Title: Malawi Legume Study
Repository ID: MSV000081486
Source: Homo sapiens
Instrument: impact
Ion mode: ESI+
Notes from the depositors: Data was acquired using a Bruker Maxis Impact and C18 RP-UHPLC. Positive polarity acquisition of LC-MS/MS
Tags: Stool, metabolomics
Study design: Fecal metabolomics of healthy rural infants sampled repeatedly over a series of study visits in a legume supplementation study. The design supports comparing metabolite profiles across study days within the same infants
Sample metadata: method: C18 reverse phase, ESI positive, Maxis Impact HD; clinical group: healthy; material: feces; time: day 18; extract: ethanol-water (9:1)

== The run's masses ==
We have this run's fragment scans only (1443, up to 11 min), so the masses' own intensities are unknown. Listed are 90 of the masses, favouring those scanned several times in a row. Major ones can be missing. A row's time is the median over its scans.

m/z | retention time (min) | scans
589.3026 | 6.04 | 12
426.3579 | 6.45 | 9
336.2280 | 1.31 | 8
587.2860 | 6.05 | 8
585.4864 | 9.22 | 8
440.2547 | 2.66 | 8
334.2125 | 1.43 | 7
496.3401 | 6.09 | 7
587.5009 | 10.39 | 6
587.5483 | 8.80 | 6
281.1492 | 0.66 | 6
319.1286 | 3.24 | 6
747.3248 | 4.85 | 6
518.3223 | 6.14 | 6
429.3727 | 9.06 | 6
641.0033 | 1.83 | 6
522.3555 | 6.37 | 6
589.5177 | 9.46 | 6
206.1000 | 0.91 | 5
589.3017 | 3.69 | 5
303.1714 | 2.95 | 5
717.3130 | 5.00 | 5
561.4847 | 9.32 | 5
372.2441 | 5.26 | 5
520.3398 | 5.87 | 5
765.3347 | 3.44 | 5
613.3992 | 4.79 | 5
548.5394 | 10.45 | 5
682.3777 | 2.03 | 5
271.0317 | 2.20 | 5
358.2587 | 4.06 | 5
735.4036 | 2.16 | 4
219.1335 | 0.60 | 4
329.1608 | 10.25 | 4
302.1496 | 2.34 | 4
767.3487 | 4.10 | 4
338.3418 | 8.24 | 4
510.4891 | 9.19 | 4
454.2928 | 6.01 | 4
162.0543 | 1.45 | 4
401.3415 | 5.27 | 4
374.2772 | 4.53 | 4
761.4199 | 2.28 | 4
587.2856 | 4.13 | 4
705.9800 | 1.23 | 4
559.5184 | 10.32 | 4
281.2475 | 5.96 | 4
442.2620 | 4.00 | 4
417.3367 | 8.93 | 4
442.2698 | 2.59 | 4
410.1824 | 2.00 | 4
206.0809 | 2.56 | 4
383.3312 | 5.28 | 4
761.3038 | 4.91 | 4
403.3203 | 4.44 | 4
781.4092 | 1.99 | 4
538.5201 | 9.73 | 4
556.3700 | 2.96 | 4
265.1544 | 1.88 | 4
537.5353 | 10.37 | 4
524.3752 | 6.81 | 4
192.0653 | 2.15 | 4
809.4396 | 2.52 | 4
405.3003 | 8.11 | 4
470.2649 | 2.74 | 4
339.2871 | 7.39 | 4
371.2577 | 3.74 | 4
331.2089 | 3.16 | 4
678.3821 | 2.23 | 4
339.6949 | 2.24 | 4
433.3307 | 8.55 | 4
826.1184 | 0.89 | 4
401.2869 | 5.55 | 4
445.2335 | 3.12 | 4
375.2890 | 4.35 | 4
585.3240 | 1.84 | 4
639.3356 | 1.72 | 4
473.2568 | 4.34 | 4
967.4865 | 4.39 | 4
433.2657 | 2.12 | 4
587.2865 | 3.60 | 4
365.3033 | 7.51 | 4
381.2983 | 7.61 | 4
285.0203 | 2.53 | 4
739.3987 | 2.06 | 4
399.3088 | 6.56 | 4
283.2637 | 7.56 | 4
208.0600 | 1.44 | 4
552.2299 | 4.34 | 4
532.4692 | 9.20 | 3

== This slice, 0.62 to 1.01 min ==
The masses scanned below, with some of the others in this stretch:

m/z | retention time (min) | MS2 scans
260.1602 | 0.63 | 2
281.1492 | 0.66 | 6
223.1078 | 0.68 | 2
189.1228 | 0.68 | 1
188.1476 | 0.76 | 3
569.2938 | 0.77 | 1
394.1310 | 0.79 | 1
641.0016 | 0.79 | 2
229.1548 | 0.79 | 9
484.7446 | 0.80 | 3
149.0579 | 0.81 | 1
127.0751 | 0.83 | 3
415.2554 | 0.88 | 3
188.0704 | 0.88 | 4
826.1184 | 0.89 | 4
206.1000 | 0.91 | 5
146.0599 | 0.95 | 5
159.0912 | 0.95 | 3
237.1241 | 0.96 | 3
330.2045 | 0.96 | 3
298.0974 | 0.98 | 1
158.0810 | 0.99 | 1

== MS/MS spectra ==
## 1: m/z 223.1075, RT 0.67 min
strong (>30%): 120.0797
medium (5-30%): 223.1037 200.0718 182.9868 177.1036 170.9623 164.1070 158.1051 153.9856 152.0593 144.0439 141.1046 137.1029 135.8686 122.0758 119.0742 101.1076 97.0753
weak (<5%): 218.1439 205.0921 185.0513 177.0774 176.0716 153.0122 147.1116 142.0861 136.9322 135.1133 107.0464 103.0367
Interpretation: Likely formula C11H14N2O3 ([M+H]+, ion C11H15N2O3+).
Possible structures for C11H14N2O3 [M+H]+ (probability):
  Glycyl-phenylalanine, NCC(=O)NC(Cc1ccccc1)C(=O)O, p=26%
  CNC(=O)Nc1ccc(C(C)C(=O)O)cc1 (in silico), p=3%
  none of these, p=71%
Fragment ions:
  164.1070: C10H14NO+
  144.0439: C9H6NO+
  142.0861: C7H12NO2+
  120.0797: C8H10N+
  97.0753: C5H9N2+

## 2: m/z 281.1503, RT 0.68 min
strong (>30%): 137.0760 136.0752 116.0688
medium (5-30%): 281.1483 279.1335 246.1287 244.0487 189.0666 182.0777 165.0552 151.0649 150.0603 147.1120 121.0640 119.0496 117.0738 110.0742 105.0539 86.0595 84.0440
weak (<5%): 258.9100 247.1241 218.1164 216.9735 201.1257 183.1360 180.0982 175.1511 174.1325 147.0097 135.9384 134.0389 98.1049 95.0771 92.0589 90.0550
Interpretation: Likely formula C14H20N2O4 ([M+H]+, ion C14H21N2O4+). This scan alone may not settle the call.
Fragment ions:
  281.1483: C14H21N2O4+ precursor
  165.0552: C9H9O3+
  147.1120: C6H15N2O2+
  136.0752: C8H10NO+
  121.0640: C8H9O+
  119.0496: C8H7O+
  105.0539: C4H9O3+
  86.0595: C4H8NO+
  84.0440: C4H6NO+

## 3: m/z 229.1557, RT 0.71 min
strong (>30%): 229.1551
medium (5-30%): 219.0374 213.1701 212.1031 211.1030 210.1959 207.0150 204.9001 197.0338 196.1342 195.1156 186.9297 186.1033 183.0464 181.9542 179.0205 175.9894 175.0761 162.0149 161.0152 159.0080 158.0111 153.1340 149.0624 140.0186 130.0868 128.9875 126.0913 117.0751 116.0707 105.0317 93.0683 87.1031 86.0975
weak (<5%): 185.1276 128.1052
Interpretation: Small ions: 126.0913 C7H12NO+, 116.0707 C5H10NO2+.

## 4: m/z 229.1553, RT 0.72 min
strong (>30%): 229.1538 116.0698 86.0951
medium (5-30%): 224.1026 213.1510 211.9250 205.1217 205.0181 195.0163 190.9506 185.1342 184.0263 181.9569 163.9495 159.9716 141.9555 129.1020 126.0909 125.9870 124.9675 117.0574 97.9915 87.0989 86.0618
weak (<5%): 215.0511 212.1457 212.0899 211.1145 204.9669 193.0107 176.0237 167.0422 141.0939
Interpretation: Likely formula C11H20N2O3 ([M+H]+, ion C11H21N2O3+). Class: Carboxylic acids and derivatives. This scan alone may not settle the call.
Possible structures for C11H20N2O3 [M+H]+ (probability):
  H-Ile-Pro-OH, CCC(C)C(N)C(=O)N1CCCC1C(=O)O, p=17%
  Leucylproline, CC(C)CC(N)C(=O)N1CCCC1C(=O)O, p=13%
  none of these, p=70%
Fragment ions:
  229.1538: C11H21N2O3+ precursor
  129.1020: C6H13N2O+
  126.0909: C7H12NO+
  117.0574: C8H7N+•
  116.0698: C5H10NO2+

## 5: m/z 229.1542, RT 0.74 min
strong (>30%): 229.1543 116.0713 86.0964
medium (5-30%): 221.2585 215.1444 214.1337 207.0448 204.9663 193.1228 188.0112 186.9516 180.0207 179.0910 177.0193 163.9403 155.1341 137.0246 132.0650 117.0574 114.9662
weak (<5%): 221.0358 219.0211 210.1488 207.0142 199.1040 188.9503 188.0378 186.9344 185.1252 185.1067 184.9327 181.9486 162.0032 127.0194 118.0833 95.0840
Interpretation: The ion is C11H21N2O3+. This scan alone may not settle the call.

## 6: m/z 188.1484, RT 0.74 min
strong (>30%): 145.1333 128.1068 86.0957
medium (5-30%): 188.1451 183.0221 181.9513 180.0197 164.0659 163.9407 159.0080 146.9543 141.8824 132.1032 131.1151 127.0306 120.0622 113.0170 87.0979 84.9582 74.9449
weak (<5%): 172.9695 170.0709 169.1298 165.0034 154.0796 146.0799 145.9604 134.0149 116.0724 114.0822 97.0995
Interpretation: Small ions: 145.1333 C7H17N2O+.

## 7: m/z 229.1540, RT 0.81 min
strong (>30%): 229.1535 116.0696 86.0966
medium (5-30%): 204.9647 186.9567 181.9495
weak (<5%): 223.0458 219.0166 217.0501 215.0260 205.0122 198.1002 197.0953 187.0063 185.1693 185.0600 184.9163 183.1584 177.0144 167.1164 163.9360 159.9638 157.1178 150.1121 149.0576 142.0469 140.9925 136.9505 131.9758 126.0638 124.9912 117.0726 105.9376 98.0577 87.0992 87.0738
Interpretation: Likely formula C11H20N2O3 ([M+H]+, ion C11H21N2O3+). Class: Carboxylic acids and derivatives. This scan alone may not settle the call.
Possible structures for C11H20N2O3 [M+H]+ (probability):
  H-Ile-Pro-OH, CCC(C)C(N)C(=O)N1CCCC1C(=O)O, p=9%
  Leucylproline, CC(C)CC(N)C(=O)N1CCCC1C(=O)O, p=7%
  none of these, p=84%
Fragment ions:
  229.1535: C11H21N2O3+ precursor
  116.0696: C5H10NO2+
  86.0966: C5H12N+

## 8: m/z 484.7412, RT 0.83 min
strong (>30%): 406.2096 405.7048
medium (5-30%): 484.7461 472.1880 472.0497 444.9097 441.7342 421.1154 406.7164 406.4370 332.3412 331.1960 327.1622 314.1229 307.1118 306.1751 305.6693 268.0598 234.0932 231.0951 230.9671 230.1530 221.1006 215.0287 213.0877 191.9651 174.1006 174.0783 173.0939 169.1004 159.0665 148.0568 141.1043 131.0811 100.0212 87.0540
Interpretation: Small ions: 169.1004 C13H13+, 159.0665 C8H7N4+, 131.0811 C5H11N2O2+.

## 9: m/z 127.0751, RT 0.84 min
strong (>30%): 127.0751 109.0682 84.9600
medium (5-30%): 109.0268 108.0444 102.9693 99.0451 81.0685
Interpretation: The ion is C7H11O2+. This scan alone may not settle the call.

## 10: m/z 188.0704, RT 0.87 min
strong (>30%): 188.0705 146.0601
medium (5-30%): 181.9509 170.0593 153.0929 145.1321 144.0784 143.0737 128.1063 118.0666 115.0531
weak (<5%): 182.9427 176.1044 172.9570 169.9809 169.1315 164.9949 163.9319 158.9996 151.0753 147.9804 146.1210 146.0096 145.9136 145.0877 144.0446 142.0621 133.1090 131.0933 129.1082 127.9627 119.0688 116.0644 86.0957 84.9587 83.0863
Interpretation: The ion is C11H10NO2+.

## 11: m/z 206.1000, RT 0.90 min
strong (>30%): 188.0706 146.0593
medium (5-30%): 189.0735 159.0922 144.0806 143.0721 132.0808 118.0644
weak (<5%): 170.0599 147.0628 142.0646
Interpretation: Small ions: 144.0806 C10H10N+, 132.0808 C9H10N+, 118.0644 C8H8N+.

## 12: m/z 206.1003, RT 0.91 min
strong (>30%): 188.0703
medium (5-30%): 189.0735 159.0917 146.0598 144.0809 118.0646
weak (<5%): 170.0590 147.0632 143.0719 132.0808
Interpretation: Small ions: 144.0809 C10H10N+, 118.0646 C8H8N+.

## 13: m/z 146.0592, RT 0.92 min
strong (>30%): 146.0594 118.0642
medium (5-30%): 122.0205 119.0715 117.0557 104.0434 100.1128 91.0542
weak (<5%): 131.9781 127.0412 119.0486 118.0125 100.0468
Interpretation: Neutral losses: CO to 118.0642. Small ions: 91.0542 C7H7+.

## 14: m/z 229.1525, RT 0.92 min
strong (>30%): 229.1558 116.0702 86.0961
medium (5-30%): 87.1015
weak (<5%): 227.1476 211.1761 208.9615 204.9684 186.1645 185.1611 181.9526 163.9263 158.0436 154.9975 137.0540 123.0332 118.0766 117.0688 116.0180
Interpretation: Small ions: 116.0702 C5H10NO2+, 86.0961 C5H12N+. Often a marker: 86.0961 (leucine or isoleucine immonium); isomers are possible.

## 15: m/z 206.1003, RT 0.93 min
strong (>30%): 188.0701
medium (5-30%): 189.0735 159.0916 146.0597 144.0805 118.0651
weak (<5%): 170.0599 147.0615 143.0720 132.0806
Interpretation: Small ions: 144.0805 C10H10N+, 118.0651 C8H8N+.

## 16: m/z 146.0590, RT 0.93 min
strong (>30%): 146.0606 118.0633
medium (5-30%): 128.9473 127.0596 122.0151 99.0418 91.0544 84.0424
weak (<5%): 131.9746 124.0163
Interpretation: Neutral losses: CO to 118.0633. Small ions: 91.0544 C7H7+. Often a marker: 91.0544 (benzyl or tropylium); isomers are possible.

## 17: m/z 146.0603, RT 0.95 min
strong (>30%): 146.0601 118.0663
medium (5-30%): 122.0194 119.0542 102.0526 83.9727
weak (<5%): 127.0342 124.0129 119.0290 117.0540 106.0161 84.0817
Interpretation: The ion is C9H8NO+. This scan alone may not settle the call.

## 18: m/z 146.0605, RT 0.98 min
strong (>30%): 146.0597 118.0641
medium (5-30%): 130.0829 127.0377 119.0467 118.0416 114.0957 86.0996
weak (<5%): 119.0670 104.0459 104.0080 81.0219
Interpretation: The ion is C9H8NO+. This scan alone may not settle the call.
Fragment ions:
  146.0597: C9H8NO+ precursor
  118.0641: C8H8N+
  118.0416: C8H6O+•

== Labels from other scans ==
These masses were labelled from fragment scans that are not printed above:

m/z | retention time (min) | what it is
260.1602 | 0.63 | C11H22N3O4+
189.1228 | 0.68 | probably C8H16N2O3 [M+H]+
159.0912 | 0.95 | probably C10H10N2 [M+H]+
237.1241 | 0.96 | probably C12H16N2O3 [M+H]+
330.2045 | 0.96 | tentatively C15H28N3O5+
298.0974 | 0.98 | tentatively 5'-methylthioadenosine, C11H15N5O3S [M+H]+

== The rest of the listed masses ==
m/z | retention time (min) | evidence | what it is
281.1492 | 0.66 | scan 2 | probably C14H20N2O4 [M+H]+
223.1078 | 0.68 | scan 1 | probably C11H14N2O3 [M+H]+
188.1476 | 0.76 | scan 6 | not assigned
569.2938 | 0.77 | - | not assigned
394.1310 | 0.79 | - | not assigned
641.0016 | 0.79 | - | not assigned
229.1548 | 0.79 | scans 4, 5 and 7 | probably C11H20N2O3 [M+H]+
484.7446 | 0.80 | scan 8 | not assigned
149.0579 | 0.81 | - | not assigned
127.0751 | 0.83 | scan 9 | probably C7H11O2+
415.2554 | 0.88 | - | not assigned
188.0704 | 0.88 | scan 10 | probably C11H10NO2+
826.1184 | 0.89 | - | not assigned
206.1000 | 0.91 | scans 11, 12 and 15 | not assigned
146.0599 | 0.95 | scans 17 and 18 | probably C9H8NO+
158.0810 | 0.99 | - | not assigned